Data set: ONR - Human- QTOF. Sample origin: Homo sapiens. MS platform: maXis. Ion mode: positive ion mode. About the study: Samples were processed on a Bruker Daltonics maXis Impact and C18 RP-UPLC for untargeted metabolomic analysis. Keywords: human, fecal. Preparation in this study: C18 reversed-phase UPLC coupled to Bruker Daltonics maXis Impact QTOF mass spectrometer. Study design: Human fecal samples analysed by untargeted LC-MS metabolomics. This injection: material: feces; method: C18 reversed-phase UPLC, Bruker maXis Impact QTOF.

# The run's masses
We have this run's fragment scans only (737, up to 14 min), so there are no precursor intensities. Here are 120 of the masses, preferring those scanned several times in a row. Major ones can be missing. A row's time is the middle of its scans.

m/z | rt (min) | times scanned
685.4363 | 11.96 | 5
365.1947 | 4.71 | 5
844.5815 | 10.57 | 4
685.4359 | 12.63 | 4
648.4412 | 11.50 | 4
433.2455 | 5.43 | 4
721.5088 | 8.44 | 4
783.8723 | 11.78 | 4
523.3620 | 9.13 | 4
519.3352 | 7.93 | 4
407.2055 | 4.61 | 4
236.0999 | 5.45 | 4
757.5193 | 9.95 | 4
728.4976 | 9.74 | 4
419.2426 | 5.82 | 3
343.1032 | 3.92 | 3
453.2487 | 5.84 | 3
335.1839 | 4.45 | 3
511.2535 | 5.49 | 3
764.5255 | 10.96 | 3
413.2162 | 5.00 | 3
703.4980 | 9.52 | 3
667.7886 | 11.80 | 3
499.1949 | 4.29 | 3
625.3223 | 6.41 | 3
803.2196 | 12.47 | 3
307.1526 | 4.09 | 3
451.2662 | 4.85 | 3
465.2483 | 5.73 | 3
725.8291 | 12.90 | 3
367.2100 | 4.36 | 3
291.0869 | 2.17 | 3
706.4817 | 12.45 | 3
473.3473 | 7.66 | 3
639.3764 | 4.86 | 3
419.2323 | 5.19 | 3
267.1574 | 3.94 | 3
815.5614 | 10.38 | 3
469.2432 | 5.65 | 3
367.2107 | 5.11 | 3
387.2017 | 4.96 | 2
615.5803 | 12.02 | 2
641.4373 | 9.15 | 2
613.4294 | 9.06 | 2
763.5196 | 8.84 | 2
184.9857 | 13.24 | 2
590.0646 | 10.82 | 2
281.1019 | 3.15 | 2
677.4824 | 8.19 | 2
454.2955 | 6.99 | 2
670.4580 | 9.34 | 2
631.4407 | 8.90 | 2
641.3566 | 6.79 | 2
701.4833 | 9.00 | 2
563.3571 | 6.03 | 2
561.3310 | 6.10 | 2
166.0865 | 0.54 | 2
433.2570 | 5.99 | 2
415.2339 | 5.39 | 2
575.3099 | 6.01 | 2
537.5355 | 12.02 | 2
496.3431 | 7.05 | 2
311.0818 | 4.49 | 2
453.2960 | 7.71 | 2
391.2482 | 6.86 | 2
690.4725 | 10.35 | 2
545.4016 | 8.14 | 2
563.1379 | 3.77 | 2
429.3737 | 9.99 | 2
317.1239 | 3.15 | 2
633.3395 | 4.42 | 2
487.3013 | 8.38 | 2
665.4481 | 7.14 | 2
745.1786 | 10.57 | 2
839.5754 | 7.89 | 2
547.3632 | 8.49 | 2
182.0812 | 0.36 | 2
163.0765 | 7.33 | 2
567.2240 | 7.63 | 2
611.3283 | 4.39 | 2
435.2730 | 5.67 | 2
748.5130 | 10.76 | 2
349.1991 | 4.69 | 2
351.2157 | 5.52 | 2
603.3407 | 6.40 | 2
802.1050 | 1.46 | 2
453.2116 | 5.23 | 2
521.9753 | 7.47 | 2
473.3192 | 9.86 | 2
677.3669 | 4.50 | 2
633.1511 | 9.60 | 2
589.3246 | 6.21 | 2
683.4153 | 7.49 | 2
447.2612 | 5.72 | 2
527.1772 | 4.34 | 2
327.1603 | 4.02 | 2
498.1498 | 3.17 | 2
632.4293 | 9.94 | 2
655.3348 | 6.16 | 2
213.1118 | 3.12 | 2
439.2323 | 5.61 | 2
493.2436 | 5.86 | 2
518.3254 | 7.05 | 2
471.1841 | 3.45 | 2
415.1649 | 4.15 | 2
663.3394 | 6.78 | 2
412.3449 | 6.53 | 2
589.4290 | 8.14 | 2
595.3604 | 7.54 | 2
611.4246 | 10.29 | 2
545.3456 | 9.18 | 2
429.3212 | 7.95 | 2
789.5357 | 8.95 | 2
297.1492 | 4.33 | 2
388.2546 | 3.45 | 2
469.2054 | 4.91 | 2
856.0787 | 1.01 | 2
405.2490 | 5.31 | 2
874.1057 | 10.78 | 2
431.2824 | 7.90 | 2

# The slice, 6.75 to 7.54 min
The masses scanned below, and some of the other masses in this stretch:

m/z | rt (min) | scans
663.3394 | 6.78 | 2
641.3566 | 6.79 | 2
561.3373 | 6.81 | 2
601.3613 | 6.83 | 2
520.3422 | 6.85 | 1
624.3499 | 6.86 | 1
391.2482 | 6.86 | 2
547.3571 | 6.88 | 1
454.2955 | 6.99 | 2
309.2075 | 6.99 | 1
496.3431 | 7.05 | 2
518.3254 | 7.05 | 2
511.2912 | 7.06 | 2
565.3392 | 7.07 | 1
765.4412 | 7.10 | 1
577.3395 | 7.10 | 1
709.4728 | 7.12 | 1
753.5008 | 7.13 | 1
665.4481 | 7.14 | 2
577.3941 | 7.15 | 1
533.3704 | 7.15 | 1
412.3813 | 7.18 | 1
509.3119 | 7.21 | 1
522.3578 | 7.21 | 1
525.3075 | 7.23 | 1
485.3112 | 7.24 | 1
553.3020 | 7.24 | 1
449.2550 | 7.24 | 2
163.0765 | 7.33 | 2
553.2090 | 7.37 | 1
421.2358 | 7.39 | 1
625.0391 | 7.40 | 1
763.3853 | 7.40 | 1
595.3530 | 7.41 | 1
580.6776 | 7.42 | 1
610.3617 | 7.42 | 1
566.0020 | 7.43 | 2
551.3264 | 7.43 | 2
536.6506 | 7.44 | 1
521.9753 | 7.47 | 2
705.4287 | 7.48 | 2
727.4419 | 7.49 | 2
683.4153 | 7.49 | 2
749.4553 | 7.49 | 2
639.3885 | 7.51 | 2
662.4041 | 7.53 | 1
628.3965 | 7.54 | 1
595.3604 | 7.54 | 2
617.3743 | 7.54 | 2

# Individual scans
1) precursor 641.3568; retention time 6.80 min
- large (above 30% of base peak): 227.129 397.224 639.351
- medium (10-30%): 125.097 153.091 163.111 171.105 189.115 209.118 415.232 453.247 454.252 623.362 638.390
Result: Small ions: 125.097 C8H13O+.

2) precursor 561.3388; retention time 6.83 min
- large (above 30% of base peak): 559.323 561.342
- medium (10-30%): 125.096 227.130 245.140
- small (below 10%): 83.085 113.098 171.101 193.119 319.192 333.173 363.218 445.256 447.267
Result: Small ions: 83.085 C6H11+.

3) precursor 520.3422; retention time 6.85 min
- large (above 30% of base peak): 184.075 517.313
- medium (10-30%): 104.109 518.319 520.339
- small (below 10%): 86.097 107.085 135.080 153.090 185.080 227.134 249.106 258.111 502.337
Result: Tentatively the lipid LPC 18:2 (C26H50NO7P, [M+H]+). A better scan would help confirm this.
Assigned peaks:
86.097: C5H12N+
107.085: C8H11+
135.080: C9H11O+
258.111: C8H21NO6P+
520.339: C26H51NO7P+ precursor

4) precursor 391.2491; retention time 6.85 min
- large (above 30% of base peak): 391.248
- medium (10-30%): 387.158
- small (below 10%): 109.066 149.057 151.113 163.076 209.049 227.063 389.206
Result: Ion formula probably C21H36NaO5+. A better scan would help confirm this.

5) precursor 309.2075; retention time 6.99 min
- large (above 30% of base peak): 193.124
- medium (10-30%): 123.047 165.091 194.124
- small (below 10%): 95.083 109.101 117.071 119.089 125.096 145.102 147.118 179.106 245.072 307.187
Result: Likely formula C18H28O4 ([M+H]+, ion C18H29O4+).
Assigned peaks:
165.091: C10H13O2+ loss of C8H16O2
179.106: C11H15O2+ loss of C7H14O2
193.124: C12H17O2+ loss of C6H12O2

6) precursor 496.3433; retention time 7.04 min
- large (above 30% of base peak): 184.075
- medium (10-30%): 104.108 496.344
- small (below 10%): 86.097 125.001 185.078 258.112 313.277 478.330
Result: Lipid LPC 16:0 (C24H50NO7P, [M+H]+), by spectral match.
Assigned peaks:
86.097: C5H12N+
104.108: C5H14NO+
125.001: C2H6O4P+
478.330: C24H49NO6P+ loss of H2O
496.344: C24H51NO7P+ precursor

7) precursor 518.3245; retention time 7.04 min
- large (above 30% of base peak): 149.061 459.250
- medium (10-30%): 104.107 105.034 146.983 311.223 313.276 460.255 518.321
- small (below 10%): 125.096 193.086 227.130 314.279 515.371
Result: Comes out with scan 6, and together they fit one molecule, C24H50NO7P, as [M+H]+ there and [M+Na]+ here. Probably LPC 16:0, C24H50NO7P, as [M+Na]+.
Assigned peaks:
104.107: C5H14NO+
105.034: C7H5O+
125.096: C8H13O+
146.983: C2H5NaO4P+
149.061: C9H9O2+
193.086: C11H13O3+
311.223: C18H31O4+
313.276: C19H37O3+
459.250: C21H41NaO7P+ loss of C3H9N
518.321: C24H50NNaO7P+ precursor

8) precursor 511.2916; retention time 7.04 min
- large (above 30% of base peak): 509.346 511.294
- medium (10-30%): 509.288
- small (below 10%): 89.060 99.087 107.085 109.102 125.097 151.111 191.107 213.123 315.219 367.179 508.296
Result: Small ions: 125.097 C8H13O+, 109.102 C8H13+, 89.060 C4H9O2+.

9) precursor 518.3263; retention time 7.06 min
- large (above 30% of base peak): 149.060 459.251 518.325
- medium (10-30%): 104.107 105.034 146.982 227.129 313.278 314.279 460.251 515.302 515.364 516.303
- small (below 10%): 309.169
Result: Elutes with scan 6, and together they fit one molecule, C24H50NO7P, as [M+H]+ there and [M+Na]+ here. Probably LPC 16:0, C24H50NO7P, as [M+Na]+.
Assigned peaks:
104.107: C5H14NO+
105.034: C7H5O+
146.982: C2H5NaO4P+
149.060: C9H9O2+
227.129: C12H19O4+
313.278: C22H35N+•
459.251: C21H41NaO7P+ loss of C3H9N
518.325: C24H50NNaO7P+ precursor

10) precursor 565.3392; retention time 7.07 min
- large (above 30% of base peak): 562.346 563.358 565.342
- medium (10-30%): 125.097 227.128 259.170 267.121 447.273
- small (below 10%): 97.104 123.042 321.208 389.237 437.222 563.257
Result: Small ions: 125.097 C8H13O+.

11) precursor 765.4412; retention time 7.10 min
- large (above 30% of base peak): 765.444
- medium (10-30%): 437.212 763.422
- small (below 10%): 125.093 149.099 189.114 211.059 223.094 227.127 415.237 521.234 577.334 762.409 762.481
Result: Unassigned.

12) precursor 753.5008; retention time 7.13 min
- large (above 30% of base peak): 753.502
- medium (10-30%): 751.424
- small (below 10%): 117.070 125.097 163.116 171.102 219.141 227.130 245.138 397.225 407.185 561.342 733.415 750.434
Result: Small ions: 125.097 C8H13O+, 117.070 C9H9+.

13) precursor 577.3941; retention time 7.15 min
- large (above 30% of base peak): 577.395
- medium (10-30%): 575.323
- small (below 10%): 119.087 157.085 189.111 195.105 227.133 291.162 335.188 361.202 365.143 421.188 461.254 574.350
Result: Small ions: 119.087 C9H11+.

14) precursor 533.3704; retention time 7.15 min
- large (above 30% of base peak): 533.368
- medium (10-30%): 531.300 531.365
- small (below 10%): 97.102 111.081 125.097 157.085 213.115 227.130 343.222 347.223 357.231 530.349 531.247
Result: Small ions: 125.097 C8H13O+, 97.102 C7H13+.

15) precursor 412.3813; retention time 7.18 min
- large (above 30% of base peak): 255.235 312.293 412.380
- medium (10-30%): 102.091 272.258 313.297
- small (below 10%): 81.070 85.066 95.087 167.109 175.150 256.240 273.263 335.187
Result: Likely formula C25H49NO3 ([M+H]+, ion C25H50NO3+).
Assigned peaks:
85.066: C5H9O+
95.087: C7H11+
102.091: C5H12NO+
175.150: C13H19+
272.258: C16H34NO2+ loss of C9H16O
312.293: C19H38NO2+ loss of C6H12O
412.380: C25H50NO3+ precursor
Structure candidates for C25H49NO3 [M+H]+, most likely first:
19% CCCCCCCCCCCCCC(=O)OCCN1C(C)(C)CC(O)CC1(C)C (in silico)
81% other

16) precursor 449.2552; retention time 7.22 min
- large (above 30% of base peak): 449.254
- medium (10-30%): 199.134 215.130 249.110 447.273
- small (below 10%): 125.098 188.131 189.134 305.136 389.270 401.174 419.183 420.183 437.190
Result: Not annotated.

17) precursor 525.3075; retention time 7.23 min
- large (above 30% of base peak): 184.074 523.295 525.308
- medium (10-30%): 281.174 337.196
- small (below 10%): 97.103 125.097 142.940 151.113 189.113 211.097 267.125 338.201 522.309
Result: Small ions: 151.113 C10H15O+, 125.097 C8H13O+.

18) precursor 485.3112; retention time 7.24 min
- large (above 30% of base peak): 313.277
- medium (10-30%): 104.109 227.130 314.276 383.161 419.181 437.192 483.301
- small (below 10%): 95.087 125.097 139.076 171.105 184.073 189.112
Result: Ion formula probably C26H45O8+.
Assigned peaks:
95.087: C7H11+
125.097: C8H13O+
139.076: C8H11O2+
189.112: C9H17O4+
227.130: C12H19O4+
313.277: C19H37O3+ loss of C7H8O5

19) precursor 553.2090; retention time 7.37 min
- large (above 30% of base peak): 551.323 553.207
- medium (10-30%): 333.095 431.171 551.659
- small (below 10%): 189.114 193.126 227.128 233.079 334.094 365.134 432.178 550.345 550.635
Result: Ion formula probably C28H34NaO10+. A better scan would help confirm this.

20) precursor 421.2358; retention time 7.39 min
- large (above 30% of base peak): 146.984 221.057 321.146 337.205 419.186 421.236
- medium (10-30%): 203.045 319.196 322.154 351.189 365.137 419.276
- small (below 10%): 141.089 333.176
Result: Ion formula probably C18H39NaO7P+. A better scan would help confirm this.

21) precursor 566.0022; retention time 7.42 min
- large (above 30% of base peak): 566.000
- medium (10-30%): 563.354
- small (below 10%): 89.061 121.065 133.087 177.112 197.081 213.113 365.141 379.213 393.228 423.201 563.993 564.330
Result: Small ions: 133.087 C6H13O3+, 89.061 C4H9O2+. Often a marker: 133.087 (polyethylene glycol unit), 89.061 (polyethylene glycol unit); isomers are possible.

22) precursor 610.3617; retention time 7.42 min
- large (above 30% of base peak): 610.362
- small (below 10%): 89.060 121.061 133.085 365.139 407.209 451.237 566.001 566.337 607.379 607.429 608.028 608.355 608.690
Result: Small ions: 89.060 C4H9O2+. Often a marker: 89.060 (polyethylene glycol unit); isomers are possible.

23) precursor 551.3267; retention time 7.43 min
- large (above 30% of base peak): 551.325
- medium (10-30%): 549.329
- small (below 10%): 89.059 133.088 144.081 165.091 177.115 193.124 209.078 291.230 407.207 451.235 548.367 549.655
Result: Small ions: 144.081 C10H10N+, 89.059 C4H9O2+.

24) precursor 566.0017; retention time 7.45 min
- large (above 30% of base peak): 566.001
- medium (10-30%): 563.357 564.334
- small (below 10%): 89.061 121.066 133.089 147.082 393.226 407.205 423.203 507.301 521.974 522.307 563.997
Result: Small ions: 121.066 C8H9O+, 89.061 C4H9O2+. Often a marker: 89.061 (polyethylene glycol unit); isomers are possible.

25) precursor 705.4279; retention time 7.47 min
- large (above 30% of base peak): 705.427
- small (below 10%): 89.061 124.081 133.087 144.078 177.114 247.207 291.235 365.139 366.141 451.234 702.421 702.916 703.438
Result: Small ions: 133.087 C6H13O3+, 89.061 C4H9O2+. Often a marker: 133.087 (polyethylene glycol unit), 89.061 (polyethylene glycol unit); isomers are possible.

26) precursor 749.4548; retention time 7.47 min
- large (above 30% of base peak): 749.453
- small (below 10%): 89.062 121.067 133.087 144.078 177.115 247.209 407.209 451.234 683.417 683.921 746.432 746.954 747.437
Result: Unassigned.

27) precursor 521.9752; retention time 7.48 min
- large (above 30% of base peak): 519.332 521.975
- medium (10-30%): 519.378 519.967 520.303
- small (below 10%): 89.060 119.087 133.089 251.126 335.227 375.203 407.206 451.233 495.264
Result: Small ions: 89.060 C4H9O2+. Often a marker: 89.060 (polyethylene glycol unit); isomers are possible.

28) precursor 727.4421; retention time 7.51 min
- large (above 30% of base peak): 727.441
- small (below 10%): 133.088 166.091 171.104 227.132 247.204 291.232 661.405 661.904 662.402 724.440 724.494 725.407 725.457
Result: Not annotated.

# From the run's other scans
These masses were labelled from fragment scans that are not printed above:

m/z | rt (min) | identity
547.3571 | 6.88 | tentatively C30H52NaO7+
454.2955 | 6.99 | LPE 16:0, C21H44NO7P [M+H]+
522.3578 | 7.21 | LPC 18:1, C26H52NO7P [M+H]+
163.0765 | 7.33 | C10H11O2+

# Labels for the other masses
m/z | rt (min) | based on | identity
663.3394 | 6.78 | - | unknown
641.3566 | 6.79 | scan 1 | unknown
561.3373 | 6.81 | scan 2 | unknown
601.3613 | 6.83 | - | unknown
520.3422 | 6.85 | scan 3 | tentatively LPC 18:2, C26H50NO7P [M+H]+
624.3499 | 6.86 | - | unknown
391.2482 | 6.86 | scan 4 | tentatively C21H36NaO5+
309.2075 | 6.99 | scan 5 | probably C18H28O4 [M+H]+
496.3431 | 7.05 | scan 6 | putatively LPC 16:0, C24H50NO7P [M+H]+
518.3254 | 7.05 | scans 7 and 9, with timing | probably [M+Na]+ of the molecule that gives 496.3431 (putatively LPC 16:0)
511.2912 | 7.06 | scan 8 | unknown
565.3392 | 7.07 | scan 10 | unknown
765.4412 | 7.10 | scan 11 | unknown
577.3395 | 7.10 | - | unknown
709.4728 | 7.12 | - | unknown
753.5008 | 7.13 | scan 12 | unknown
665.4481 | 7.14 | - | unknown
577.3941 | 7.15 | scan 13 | unknown
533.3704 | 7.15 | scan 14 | unknown
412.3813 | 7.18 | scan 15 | probably C25H49NO3 [M+H]+
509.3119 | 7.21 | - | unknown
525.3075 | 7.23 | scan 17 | unknown
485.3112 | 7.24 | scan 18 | tentatively C26H45O8+
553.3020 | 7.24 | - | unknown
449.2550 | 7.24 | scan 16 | unknown
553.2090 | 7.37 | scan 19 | tentatively C28H34NaO10+
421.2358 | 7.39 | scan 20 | tentatively C18H39NaO7P+
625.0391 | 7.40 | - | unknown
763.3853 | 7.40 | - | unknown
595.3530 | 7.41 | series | likely a PEG-type polymer or detergent, in a series 44.026 Da apart in neutral mass
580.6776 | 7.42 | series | likely a PEG-type polymer or detergent, in a series 44.026 Da apart in neutral mass
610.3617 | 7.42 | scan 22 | unknown
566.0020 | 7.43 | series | likely a PEG-type polymer or detergent, in a series 44.026 Da apart in neutral mass
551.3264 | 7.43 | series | likely a PEG-type polymer or detergent, in a series 44.026 Da apart in neutral mass
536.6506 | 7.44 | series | likely a PEG-type polymer or detergent, in a series 44.026 Da apart in neutral mass
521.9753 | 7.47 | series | likely a PEG-type polymer or detergent, in a series 44.026 Da apart in neutral mass
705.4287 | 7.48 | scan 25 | unknown
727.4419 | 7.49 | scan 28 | unknown
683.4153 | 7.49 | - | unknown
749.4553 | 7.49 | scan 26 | unknown
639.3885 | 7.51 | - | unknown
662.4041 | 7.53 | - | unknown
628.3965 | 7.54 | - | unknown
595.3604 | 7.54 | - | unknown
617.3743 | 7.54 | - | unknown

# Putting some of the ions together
- At 7.05 min, 2 masses probably come from one molecule, putatively LPC 16:0 (C24H50NO7P): 496.3431 [M+H]+ and 518.3254 [M+Na]+.